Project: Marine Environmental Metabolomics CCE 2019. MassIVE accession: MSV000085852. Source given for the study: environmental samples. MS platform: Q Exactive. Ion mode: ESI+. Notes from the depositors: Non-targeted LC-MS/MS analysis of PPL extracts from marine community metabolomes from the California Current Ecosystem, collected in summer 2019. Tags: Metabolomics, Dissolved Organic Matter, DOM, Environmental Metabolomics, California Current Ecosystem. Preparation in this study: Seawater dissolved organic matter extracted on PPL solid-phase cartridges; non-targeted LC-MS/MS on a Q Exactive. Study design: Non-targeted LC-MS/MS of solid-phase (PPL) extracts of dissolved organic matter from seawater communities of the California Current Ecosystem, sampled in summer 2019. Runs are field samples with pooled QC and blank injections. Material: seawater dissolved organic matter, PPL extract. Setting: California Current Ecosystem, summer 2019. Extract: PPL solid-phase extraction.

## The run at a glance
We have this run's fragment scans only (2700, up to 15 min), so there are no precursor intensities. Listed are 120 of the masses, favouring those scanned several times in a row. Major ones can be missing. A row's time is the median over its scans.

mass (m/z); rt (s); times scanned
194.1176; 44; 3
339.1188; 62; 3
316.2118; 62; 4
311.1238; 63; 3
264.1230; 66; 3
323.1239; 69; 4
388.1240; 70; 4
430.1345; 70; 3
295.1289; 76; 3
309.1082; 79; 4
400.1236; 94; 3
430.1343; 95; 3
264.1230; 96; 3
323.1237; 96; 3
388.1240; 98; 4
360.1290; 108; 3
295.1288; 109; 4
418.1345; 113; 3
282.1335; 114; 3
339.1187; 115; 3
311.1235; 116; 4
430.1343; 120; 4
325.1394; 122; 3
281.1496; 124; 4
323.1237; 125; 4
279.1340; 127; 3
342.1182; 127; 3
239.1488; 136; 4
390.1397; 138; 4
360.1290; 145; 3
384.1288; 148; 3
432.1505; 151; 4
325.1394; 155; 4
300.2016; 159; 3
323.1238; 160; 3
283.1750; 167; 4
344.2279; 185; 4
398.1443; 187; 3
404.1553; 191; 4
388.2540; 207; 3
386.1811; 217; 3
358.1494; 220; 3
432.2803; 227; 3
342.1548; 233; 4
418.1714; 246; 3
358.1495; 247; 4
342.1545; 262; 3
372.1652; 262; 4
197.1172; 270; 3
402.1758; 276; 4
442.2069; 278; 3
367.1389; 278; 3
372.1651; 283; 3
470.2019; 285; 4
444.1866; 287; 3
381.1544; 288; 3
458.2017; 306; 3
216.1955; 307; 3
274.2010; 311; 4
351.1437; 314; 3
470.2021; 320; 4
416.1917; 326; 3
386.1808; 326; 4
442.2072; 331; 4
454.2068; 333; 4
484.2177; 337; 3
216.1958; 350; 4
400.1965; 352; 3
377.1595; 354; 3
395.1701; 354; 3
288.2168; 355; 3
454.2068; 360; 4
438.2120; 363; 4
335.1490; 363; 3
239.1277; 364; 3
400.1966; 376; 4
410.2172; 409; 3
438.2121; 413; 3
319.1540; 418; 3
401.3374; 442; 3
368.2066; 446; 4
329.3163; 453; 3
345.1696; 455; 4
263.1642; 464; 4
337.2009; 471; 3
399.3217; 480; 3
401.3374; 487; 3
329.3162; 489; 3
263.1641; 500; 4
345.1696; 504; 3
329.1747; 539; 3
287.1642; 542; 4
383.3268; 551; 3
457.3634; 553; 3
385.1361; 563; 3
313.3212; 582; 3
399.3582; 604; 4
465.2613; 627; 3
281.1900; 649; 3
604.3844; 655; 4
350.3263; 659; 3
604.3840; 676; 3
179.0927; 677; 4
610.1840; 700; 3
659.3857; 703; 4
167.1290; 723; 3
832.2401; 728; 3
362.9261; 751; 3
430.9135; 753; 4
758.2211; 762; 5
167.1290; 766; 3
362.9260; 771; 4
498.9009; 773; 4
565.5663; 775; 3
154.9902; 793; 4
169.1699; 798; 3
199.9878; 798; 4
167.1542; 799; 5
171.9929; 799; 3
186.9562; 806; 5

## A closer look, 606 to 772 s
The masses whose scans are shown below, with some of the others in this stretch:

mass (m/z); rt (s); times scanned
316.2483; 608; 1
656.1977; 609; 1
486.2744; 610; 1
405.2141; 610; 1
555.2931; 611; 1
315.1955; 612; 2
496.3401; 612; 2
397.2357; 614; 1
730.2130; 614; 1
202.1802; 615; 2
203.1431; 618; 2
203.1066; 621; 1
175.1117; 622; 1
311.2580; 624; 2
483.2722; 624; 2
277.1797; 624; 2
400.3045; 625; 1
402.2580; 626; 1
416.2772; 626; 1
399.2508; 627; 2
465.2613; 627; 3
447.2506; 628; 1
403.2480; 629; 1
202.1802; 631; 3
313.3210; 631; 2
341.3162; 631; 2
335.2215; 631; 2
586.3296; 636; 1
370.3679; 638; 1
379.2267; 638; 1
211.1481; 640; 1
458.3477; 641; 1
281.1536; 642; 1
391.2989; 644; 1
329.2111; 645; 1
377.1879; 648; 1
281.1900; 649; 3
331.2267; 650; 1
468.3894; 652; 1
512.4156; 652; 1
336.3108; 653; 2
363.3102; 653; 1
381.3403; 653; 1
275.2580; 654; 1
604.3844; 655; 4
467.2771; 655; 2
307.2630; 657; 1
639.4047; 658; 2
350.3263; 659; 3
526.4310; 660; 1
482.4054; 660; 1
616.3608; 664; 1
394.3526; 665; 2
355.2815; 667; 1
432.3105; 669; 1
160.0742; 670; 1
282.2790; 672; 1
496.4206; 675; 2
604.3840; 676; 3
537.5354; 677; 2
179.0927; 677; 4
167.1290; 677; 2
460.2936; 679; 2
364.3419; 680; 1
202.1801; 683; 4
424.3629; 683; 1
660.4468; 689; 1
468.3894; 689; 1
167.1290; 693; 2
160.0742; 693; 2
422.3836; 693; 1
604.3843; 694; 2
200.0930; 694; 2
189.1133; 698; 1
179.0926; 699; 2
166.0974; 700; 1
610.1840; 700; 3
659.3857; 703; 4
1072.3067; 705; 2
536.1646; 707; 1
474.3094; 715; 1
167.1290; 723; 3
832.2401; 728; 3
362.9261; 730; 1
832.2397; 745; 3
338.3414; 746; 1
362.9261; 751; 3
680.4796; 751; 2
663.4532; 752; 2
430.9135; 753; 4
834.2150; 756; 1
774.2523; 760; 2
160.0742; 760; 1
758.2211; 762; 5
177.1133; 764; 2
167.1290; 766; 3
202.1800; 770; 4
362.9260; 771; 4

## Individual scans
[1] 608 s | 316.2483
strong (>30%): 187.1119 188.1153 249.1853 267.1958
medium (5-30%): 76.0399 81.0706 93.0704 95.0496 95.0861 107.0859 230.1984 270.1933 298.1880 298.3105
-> C17H34NO4+; most likely C17H30O4 as [M+NH4]+. No structure assigned. This scan alone may not settle the call.
Peak formulas, by exact mass: 267.1958 C16H27O3+ | 249.1853 C16H25O2+ | 107.0859 C8H11+ | 95.0861 C7H11+ | 95.0496 C6H7O+ | 93.0704 C7H9+ | 81.0706 C6H9+

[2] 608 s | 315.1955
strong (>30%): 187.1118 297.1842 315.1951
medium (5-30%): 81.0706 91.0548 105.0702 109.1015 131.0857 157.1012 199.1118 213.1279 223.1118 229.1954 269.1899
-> Tentatively CC(C)c1ccc2c(c1)C(=O)CC1C(C)(C(=O)O)CCCC21C or a related isomer (C20H26O3, [M+H]+). Likely class: Prenol lipids.
Candidates for C20H26O3 [M+H]+, with the chance of each: CC(C)c1ccc2c(c1)C(=O)CC1C(C)(C(=O)O)CCCC21C, p=15% | none of these, p=85%
Peak formulas, by exact mass: 315.1951 C20H27O3+ precursor | 229.1954 C17H25+ (loss of C3H2O3) | 213.1279 C15H17O+ | 199.1118 C14H15O+ | 187.1118 C13H15O+ | 157.1012 C12H13+ | 131.0857 C10H11+ | 109.1015 C8H13+ | 105.0702 C8H9+ | 91.0548 C7H7+ | 81.0706 C6H9+

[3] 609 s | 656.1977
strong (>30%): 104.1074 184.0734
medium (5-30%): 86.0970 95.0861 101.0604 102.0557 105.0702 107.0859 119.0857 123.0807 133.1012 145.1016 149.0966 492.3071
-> Candidate ion formulas, none certain: C32H34NO14+ 0.77. Under C32H34NO14+: assigned ions: 149.0966 C10H13O+, 133.1012 C10H13+, 123.0807 C8H11O+, 119.0857 C9H11+, 107.0859 C8H11+, 105.0702 C8H9+, 101.0604 C5H9O2+, 95.0861 C7H11+. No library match.

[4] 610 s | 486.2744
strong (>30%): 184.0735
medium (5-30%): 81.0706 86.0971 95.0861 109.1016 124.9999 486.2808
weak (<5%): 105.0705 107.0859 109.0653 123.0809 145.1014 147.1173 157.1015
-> Fragments with one fitting formula: 109.1016 C8H13+, 95.0861 C7H11+, 86.0971 C5H12N+, 81.0706 C6H9+. Candidate ion formulas, none certain: C21H46NO7P2+ 0.13. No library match.

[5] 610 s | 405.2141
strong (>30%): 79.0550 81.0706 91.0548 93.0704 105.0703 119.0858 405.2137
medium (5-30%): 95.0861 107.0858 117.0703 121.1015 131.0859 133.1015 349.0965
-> Fragments with one fitting formula: 133.1015 C10H13+, 131.0859 C10H11+, 121.1015 C9H13+, 119.0858 C9H11+, 117.0703 C9H9+, 107.0858 C8H11+, 105.0703 C8H9+, 95.0861 C7H11+, 93.0704 C7H9+, 91.0548 C7H7+, 81.0706 C6H9+, 79.0550 C6H7+. Formula: undetermined. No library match.

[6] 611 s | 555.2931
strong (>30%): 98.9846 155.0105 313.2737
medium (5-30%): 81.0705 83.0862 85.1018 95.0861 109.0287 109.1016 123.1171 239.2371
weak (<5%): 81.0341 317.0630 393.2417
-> Likely the lipid LPI 16:0 (C25H49O12P, [M+H-H2O]+).
Peak formulas, by exact mass: 393.2417 C19H38O6P+ | 313.2737 C19H37O3+ | 239.2371 C16H31O+ | 155.0105 C3H8O5P+ | 123.1171 C9H15+ | 109.1016 C8H13+ | 109.0287 C6H5O2+ | 98.9846 H4O4P+ | 95.0861 C7H11+ | 85.1018 C6H13+ | 83.0862 C6H11+ | 81.0705 C6H9+ | 81.0341 C5H5O+

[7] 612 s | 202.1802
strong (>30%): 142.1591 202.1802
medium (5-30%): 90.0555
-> C11H24NO2+; most likely C11H23NO2 as [M+H]+. No structure assigned. Likely class: Carboxylic acids and derivatives.
Peak formulas, by exact mass: 202.1802 C11H24NO2+ precursor | 142.1591 C9H20N+ (loss of C2H4O2) | 90.0555 C3H8NO2+

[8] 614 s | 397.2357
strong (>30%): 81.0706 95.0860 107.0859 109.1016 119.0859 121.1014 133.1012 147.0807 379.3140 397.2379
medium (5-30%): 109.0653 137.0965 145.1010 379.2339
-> Fragments with one fitting formula: 137.0965 C9H13O+, 133.1012 C10H13+, 121.1014 C9H13+, 119.0859 C9H11+, 109.1016 C8H13+, 109.0653 C7H9O+, 107.0859 C8H11+, 95.0860 C7H11+, 81.0706 C6H9+. Formula: undetermined. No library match.

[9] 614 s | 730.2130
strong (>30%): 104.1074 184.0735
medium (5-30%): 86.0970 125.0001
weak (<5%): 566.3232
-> Fragments with one fitting formula: 104.1074 C5H14NO+, 86.0970 C5H12N+. Formula: undetermined. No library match.

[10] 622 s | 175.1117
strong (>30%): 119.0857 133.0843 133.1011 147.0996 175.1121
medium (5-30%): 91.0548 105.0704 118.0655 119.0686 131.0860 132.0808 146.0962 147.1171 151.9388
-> The ion is C12H15O+. This scan alone may not settle the call.

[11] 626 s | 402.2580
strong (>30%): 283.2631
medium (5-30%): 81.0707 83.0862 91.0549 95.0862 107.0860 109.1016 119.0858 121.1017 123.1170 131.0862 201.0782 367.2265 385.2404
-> Fragments with one fitting formula: 131.0862 C10H11+, 123.1170 C9H15+, 121.1017 C9H13+, 119.0858 C9H11+, 109.1016 C8H13+, 107.0860 C8H11+, 95.0862 C7H11+, 91.0549 C7H7+, 83.0862 C6H11+, 81.0707 C6H9+. Formula: undetermined. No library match.

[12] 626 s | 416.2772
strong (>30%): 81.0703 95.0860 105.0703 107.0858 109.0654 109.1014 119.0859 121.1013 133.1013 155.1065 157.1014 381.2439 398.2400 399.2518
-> Best ion formula, uncertain: C18H43NO7P+. Another ion of the same compound would help confirm this.
Peak formulas, by exact mass: 399.2518 C18H40O7P+ (loss of NH3) | 157.1014 C12H13+ | 155.1065 C9H15O2+ | 133.1013 C10H13+ | 121.1013 C9H13+ | 119.0859 C9H11+ | 109.1014 C8H13+ | 109.0654 C7H9O+ | 107.0858 C8H11+ | 105.0703 C8H9+ | 95.0860 C7H11+ | 81.0703 C6H9+

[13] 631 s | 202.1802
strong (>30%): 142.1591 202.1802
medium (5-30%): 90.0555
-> C11H24NO2+; most likely C11H23NO2 as [M+H]+. No structure assigned. Likely class: Carboxylic acids and derivatives.
Peak formulas, by exact mass: 202.1802 C11H24NO2+ precursor | 142.1591 C9H20N+ (loss of C2H4O2) | 90.0555 C3H8NO2+

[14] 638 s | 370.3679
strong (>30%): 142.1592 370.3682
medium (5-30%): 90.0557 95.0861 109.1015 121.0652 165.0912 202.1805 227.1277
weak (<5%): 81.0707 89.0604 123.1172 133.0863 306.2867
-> Best ion formula, uncertain: C23H48NO2+.
Peak formulas, by exact mass: 370.3682 C23H48NO2+ precursor | 202.1805 C11H24NO2+ | 142.1592 C9H20N+ | 123.1172 C9H15+ | 109.1015 C8H13+ | 95.0861 C7H11+ | 90.0557 C3H8NO2+ | 81.0707 C6H9+

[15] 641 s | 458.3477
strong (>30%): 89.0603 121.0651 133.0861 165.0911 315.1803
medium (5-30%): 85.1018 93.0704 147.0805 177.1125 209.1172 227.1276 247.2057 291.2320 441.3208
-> C25H48NO6+; most likely C25H44O6 as [M+NH4]+. No structure assigned.
Candidates for C25H44O6 [M+NH4]+, with the chance of each: CCCCCCC(C)(C)c1ccc(OCCOCCOCCOCCOCCO)cc1, p=28% | CCCCCCCCCc1ccc(OCCOCCOCCOCCOCCO)cc1, p=14% | none of these, p=58%
Peak formulas, by exact mass: 315.1803 C16H27O6+ | 247.2057 C17H27O+ | 227.1276 C12H19O4+ | 209.1172 C12H17O3+ | 165.0911 C10H13O2+ | 147.0805 C10H11O+ | 121.0651 C8H9O+ | 93.0704 C7H9+ | 85.1018 C6H13+

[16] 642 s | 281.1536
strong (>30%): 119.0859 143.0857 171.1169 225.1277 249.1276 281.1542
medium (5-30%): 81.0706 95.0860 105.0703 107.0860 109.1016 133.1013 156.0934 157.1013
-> The ion is C19H21O2+. This scan alone may not settle the call.
Peak formulas, by exact mass: 281.1542 C19H21O2+ precursor | 249.1276 C18H17O+ (loss of CH4O) | 225.1277 C16H17O+ (loss of C3H4O) | 171.1169 C13H15+ | 157.1013 C12H13+ | 156.0934 C12H12+• | 143.0857 C11H11+ | 133.1013 C10H13+ | 119.0859 C9H11+ | 109.1016 C8H13+ | 107.0860 C8H11+ | 105.0703 C8H9+ | 95.0860 C7H11+ | 81.0706 C6H9+

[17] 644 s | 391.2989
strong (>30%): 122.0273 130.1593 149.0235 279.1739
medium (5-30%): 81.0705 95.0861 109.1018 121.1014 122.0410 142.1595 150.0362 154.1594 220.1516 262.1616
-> Fragments with one fitting formula: 154.1594 C10H20N+, 149.0235 C8H5O3+, 142.1595 C9H20N+, 130.1593 C8H20N+, 121.1014 C9H13+, 109.1018 C8H13+, 95.0861 C7H11+, 81.0705 C6H9+. Formula: undetermined. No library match.

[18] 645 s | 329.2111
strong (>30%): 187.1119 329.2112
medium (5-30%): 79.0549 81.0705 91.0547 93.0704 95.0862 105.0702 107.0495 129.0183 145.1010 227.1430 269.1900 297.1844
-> C21H29O3+; most likely C21H28O3 as [M+H]+. No structure assigned.
Candidates for C21H28O3 [M+H]+, with the chance of each: methyl 7-oxodehydroabietate, COC(=O)C1(C)CCCC2(C)c3ccc(C(C)C)cc3C(=O)CC12, p=41% | COC(=O)C1(C)CCCC2(C)c3cc(O)c(C(C)C)cc3C=CC12, p=12% | C=C(C)c1cc(O)cc2c1CCC1C(C)(C(=O)OC)CCCC21C, p=9% | C=C1C(C(=O)OC)CCC2(C)c3ccc(C(C)C)c(O)c3CCC12, p=3% | none of these, p=35%
Peak formulas, by exact mass: 329.2112 C21H29O3+ precursor | 269.1900 C19H25O+ (loss of C2H4O2) | 227.1430 C16H19O+ | 187.1119 C13H15O+ | 107.0495 C7H7O+ | 105.0702 C8H9+ | 95.0862 C7H11+ | 93.0704 C7H9+ | 91.0547 C7H7+ | 81.0705 C6H9+ | 79.0549 C6H7+

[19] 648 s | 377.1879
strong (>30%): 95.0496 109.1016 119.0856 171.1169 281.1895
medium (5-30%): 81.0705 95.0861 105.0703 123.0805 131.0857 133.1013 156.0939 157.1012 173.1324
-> Fragments with one fitting formula: 171.1169 C13H15+, 157.1012 C12H13+, 133.1013 C10H13+, 131.0857 C10H11+, 123.0805 C8H11O+, 119.0856 C9H11+, 109.1016 C8H13+, 105.0703 C8H9+, 95.0861 C7H11+, 95.0496 C6H7O+, 81.0705 C6H9+. Formula: undetermined. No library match.

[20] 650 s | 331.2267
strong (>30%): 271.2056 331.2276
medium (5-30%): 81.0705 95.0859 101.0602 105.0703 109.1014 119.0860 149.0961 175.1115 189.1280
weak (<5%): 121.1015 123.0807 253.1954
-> The ion is C21H31O3+.
Peak formulas, by exact mass: 331.2276 C21H31O3+ precursor | 253.1954 C19H25+ (loss of C2H6O3) | 189.1280 C13H17O+ | 175.1115 C12H15O+ | 149.0961 C10H13O+ | 123.0807 C8H11O+ | 121.1015 C9H13+ | 119.0860 C9H11+ | 109.1014 C8H13+ | 105.0703 C8H9+ | 101.0602 C5H9O2+ | 95.0859 C7H11+ | 81.0705 C6H9+

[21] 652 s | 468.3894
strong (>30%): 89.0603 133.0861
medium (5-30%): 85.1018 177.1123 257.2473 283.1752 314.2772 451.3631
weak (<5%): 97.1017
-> C24H54NO7+; most likely C24H50O7 as [M+NH4]+. No structure assigned. Likely class: Organooxygen compounds.
Candidates for C24H50O7 [M+NH4]+, with the chance of each: Hexaethylene glycol monododecyl ether, CCCCCCCCCCCCOCCOCCOCCOCCOCCOCCO, p=38% | CCCCCCCCCCC(C)OCCOCCOCCOCCOCCOCCO (in silico), p=5% | none of these, p=57%
Peak formulas, by exact mass: 451.3631 C24H51O7+ (loss of NH3) | 283.1752 C12H27O7+ | 97.1017 C7H13+ | 85.1018 C6H13+

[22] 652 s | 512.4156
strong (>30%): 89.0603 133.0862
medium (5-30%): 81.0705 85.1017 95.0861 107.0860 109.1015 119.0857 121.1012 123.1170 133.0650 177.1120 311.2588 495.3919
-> Best ion formula, uncertain: C26H58NO8+.
Candidates for C26H54O8 [M+NH4]+, with the chance of each: Dodecylheptaglycol, CCCCCCCCCCCCOCCOCCOCCOCCOCCOCCOCCO, p=20% | none of these, p=80%
Peak formulas, by exact mass: 495.3919 C26H55O8+ (loss of NH3) | 177.1120 C8H17O4+ | 133.0862 C6H13O3+ | 133.0650 C9H9O+ | 123.1170 C9H15+ | 121.1012 C9H13+ | 119.0857 C9H11+ | 109.1015 C8H13+ | 107.0860 C8H11+ | 95.0861 C7H11+ | 89.0603 C4H9O2+ | 85.1017 C6H13+ | 81.0705 C6H9+

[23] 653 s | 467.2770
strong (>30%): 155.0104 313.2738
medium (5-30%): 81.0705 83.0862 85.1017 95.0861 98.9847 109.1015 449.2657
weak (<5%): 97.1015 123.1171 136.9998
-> Best ion formula, uncertain: C22H44O8P+.
Peak formulas, by exact mass: 313.2738 C19H37O3+ | 155.0104 C3H8O5P+ | 123.1171 C9H15+ | 109.1015 C8H13+ | 98.9847 H4O4P+ | 97.1015 C7H13+ | 95.0861 C7H11+ | 85.1017 C6H13+ | 83.0862 C6H11+ | 81.0705 C6H9+

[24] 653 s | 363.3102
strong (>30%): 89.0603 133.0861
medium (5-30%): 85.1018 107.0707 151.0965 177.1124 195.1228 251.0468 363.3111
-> Tentatively 3,6,9,12-Tetraoxatetracosan-1-ol, CCCCCCCCCCCCOCCOCCOCCOCCO or a related isomer (C20H42O5, [M+H]+).
Candidates for C20H42O5 [M+H]+, with the chance of each: 3,6,9,12-Tetraoxatetracosan-1-ol, CCCCCCCCCCCCOCCOCCOCCOCCO, p=30% | 2-[2-[2-[2-(3-methylundecoxy)ethoxy]ethoxy]ethoxy]ethanol, CCCCCCCCC(C)CCOCCOCCOCCOCCO, p=3% | none of these, p=67%
Peak formulas, by exact mass: 363.3111 C20H43O5+ precursor | 195.1228 C8H19O5+ | 151.0965 C6H15O4+ | 107.0707 C4H11O3+ | 85.1018 C6H13+

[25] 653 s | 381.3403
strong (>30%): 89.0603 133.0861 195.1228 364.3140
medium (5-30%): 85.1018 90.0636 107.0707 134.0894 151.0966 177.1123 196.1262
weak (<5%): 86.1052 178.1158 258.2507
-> Neutral losses: NH3 to 364.3140. Fragments with one fitting formula: 133.0861 C6H13O3+, 107.0707 C4H11O3+, 89.0603 C4H9O2+, 85.1018 C6H13+. Formula: undetermined. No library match.

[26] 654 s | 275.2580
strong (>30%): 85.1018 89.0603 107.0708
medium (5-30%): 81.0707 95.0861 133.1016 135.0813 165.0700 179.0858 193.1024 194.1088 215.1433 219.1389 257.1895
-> Tentatively 2-(2-dodecoxyethoxy)ethanol, CCCCCCCCCCCCOCCOCCO or a related isomer (C16H34O3, [M+H]+). Likely class: Organooxygen compounds.
Peak formulas, by exact mass: 107.0708 C4H11O3+ | 95.0861 C7H11+ | 85.1018 C6H13+ | 81.0707 C6H9+

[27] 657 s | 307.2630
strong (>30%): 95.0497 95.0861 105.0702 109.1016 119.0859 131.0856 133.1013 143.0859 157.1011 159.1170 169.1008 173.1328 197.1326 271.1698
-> C20H35O2+; most likely C20H34O2 as [M+H]+. No structure assigned.
Peak formulas, by exact mass: 159.1170 C12H15+ | 157.1011 C12H13+ | 143.0859 C11H11+ | 133.1013 C10H13+ | 131.0856 C10H11+ | 119.0859 C9H11+ | 109.1016 C8H13+ | 105.0702 C8H9+ | 95.0861 C7H11+ | 95.0497 C6H7O+

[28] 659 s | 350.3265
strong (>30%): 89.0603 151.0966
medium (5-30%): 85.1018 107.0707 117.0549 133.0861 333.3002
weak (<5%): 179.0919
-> Tentatively 2-[2-(2-tridecoxyethoxy)ethoxy]ethanol, CCCCCCCCCCCCCOCCOCCOCCO or a related isomer (C19H40O4, [M+NH4]+). Likely class: Organooxygen compounds.
Peak formulas, by exact mass: 333.3002 C19H41O4+ (loss of NH3) | 151.0966 C6H15O4+ | 117.0549 C5H9O3+ | 107.0707 C4H11O3+ | 85.1018 C6H13+

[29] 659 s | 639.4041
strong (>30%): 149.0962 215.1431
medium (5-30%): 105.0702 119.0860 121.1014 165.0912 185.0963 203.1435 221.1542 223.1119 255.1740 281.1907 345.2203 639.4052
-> Best ion formula, uncertain: C42H55O5+.
Peak formulas, by exact mass: 639.4052 C42H55O5+ precursor | 281.1907 C20H25O+ | 223.1119 C16H15O+ | 221.1542 C14H21O2+ | 215.1431 C15H19O+ | 203.1435 C14H19O+ | 185.0963 C13H13O+ | 165.0912 C10H13O2+ | 149.0962 C10H13O+ | 121.1014 C9H13+ | 119.0860 C9H11+ | 105.0702 C8H9+

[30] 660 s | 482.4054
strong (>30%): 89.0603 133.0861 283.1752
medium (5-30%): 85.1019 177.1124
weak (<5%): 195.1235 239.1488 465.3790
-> C25H56NO7+; most likely C25H52O7 as [M+NH4]+. No structure assigned. Likely class: Organooxygen compounds.
Candidates for C25H52O7 [M+NH4]+, with the chance of each: CCCCCCCCCCCCCOCCOCCOCCOCCOCCOCCO, p=27% | CCCCCCCCCCCC(C)OCCOCCOCCOCCOCCOCCO (in silico), p=8% | none of these, p=65%
Peak formulas, by exact mass: 465.3790 C25H53O7+ (loss of NH3) | 283.1752 C12H27O7+ | 85.1019 C6H13+

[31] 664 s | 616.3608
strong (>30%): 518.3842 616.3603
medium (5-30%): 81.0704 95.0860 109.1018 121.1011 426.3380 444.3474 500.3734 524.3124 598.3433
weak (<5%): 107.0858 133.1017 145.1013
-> Candidate ion formulas, none certain: C31H55NO9P+ 0.68. If right, neutral C31H54NO9P, [M+H]+. Under C31H55NO9P+: fragments: 518.3842 C31H52NO5+, 444.3474 C28H46NO3+, 426.3380 C28H44NO2+, 133.1017 C10H13+, 121.1011 C9H13+, 109.1018 C8H13+, 107.0858 C8H11+, 95.0860 C7H11+, 81.0704 C6H9+. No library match.

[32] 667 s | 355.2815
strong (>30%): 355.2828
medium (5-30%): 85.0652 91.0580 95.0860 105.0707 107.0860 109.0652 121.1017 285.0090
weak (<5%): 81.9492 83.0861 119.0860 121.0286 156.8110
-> The ion is C19H40NaO4+. Likely class: Organooxygen compounds. Another ion of the same compound would help confirm this.
Peak formulas, by exact mass: 355.2828 C19H40NaO4+ precursor | 121.1017 C9H13+ | 119.0860 C9H11+ | 109.0652 C7H9O+ | 107.0860 C8H11+ | 105.0707 C8H9+ | 95.0860 C7H11+ | 85.0652 C5H9O+ | 83.0861 C6H11+

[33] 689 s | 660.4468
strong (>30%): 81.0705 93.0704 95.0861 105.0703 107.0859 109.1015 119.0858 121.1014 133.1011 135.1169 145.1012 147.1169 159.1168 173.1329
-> Best ion formula, uncertain: C38H62NO8+.
Peak formulas, by exact mass: 173.1329 C13H17+ | 159.1168 C12H15+ | 147.1169 C11H15+ | 135.1169 C10H15+ | 133.1011 C10H13+ | 121.1014 C9H13+ | 119.0858 C9H11+ | 109.1015 C8H13+ | 107.0859 C8H11+ | 105.0703 C8H9+ | 95.0861 C7H11+ | 93.0704 C7H9+ | 81.0705 C6H9+

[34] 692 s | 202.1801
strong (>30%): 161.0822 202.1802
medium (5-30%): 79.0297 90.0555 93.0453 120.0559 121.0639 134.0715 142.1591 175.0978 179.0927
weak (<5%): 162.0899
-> C11H24NO2+; most likely C11H23NO2 as [M+H]+. No structure assigned. Much of the strong signal is not assigned to this ion.

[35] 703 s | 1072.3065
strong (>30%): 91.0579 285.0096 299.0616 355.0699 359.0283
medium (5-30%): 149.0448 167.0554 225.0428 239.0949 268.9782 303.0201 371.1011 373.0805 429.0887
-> Reads as siloxane background ion.

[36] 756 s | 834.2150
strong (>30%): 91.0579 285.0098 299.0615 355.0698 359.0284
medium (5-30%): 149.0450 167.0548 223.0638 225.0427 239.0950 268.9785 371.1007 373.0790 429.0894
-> Reads as siloxane background ion.

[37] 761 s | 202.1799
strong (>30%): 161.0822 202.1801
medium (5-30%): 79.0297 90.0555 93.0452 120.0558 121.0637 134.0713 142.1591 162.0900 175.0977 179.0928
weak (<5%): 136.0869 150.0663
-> C11H24NO2+; most likely C11H23NO2 as [M+H]+. No structure assigned. Much of the strong signal is not assigned to this ion.

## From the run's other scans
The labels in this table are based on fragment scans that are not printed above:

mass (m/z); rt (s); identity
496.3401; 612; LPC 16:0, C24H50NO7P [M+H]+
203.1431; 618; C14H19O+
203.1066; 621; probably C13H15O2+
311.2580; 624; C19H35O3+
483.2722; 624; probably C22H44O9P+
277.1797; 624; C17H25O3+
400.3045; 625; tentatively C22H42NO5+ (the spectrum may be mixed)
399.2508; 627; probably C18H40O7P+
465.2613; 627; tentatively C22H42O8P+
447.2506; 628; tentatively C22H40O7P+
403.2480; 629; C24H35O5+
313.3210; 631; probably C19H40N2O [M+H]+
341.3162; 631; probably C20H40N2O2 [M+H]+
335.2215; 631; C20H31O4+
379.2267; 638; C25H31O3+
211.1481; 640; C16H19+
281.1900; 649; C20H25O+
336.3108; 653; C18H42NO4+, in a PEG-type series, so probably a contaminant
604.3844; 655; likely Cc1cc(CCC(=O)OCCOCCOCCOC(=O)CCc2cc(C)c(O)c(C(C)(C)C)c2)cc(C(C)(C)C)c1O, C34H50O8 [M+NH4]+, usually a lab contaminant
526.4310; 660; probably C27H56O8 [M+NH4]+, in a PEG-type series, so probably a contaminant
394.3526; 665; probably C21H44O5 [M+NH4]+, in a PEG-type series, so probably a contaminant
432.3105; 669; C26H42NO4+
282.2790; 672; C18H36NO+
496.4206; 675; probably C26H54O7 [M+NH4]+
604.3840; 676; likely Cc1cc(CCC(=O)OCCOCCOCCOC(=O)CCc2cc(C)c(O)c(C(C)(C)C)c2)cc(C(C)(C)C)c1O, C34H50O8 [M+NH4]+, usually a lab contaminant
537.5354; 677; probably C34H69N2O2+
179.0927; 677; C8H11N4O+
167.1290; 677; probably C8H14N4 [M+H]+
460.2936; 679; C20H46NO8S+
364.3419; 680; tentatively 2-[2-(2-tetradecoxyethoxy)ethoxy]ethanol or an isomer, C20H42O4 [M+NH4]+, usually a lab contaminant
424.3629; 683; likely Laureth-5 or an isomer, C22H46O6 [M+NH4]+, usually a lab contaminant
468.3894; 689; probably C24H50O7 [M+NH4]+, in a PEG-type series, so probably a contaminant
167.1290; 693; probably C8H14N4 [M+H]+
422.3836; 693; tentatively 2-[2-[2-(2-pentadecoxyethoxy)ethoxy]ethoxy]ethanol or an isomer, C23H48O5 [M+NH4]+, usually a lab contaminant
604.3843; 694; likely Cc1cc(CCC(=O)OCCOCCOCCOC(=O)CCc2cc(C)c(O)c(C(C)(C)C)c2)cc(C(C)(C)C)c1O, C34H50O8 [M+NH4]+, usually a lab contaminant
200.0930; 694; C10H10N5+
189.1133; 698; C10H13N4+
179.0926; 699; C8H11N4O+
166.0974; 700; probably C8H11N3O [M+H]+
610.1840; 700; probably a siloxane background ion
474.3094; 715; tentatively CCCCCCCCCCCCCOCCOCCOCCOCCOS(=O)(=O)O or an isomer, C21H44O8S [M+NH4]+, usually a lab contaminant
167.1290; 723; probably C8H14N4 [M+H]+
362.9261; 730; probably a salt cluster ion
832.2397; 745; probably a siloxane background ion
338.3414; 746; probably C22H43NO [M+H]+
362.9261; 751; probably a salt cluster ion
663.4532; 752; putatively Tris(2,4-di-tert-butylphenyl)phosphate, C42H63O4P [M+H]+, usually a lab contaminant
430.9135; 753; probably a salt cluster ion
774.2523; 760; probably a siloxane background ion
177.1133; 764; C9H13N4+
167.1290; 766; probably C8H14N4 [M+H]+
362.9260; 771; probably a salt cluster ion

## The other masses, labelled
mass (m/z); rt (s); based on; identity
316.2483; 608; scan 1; probably C17H30O4 [M+NH4]+
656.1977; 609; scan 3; no label
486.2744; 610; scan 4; no label
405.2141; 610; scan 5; no label
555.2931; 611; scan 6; likely LPI 16:0, C25H49O12P [M+H-H2O]+
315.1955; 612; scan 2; tentatively CC(C)c1ccc2c(c1)C(=O)CC1C(C)(C(=O)O)CCCC21C or an isomer, C20H26O3 [M+H]+
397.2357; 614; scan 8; no label
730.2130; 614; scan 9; no label
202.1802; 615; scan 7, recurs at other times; probably C11H23NO2 [M+H]+ (perhaps background, or a peak's tail)
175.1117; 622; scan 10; probably C12H15O+
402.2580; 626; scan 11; no label
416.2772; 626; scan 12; tentatively C18H43NO7P+
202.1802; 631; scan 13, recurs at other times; probably C11H23NO2 [M+H]+ (perhaps background, or a peak's tail)
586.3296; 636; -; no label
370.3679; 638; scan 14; tentatively C23H48NO2+
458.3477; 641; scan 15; probably C25H44O6 [M+NH4]+
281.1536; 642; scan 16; probably C19H21O2+
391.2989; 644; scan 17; no label
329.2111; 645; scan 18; probably C21H28O3 [M+H]+
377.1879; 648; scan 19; no label
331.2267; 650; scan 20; C21H31O3+
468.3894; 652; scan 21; probably C24H50O7 [M+NH4]+, in a PEG-type series, so probably a contaminant
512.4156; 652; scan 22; tentatively C26H58NO8+, in a PEG-type series, so probably a contaminant
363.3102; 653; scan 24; tentatively 3,6,9,12-Tetraoxatetracosan-1-ol or an isomer, C20H42O5 [M+H]+, usually a lab contaminant
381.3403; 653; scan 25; no label
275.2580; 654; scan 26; tentatively 2-(2-dodecoxyethoxy)ethanol or an isomer, C16H34O3 [M+H]+, usually a lab contaminant
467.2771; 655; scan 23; tentatively C22H44O8P+
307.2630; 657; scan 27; probably C20H34O2 [M+H]+
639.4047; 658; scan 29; tentatively C42H55O5+
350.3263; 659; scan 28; tentatively 2-[2-(2-tridecoxyethoxy)ethoxy]ethanol or an isomer, C19H40O4 [M+NH4]+, usually a lab contaminant
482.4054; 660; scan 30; probably C25H52O7 [M+NH4]+, in a PEG-type series, so probably a contaminant
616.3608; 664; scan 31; no label
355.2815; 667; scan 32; probably C19H40NaO4+
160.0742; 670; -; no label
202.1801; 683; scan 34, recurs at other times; probably C11H23NO2 [M+H]+ (the spectrum may be mixed) (perhaps background, or a peak's tail)
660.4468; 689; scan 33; tentatively C38H62NO8+
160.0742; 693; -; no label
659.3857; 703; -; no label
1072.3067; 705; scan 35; probably a siloxane background ion
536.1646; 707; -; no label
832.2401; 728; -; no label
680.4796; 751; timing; probably [M+NH4]+ of the molecule that gives 663.4532 (putatively Tris(2,4-di-tert-butylphenyl)phosphate), usually a lab contaminant
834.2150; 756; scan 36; probably a siloxane background ion
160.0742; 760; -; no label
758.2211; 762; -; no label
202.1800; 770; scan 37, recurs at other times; probably C11H23NO2 [M+H]+ (the spectrum may be mixed) (perhaps background, or a peak's tail)

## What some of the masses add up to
- At 752 s, 2 masses probably come from one molecule, putatively Tris(2,4-di-tert-butylphenyl)phosphate (C42H63O4P), usually a lab contaminant: 663.4532 [M+H]+ and 680.4796 [M+NH4]+.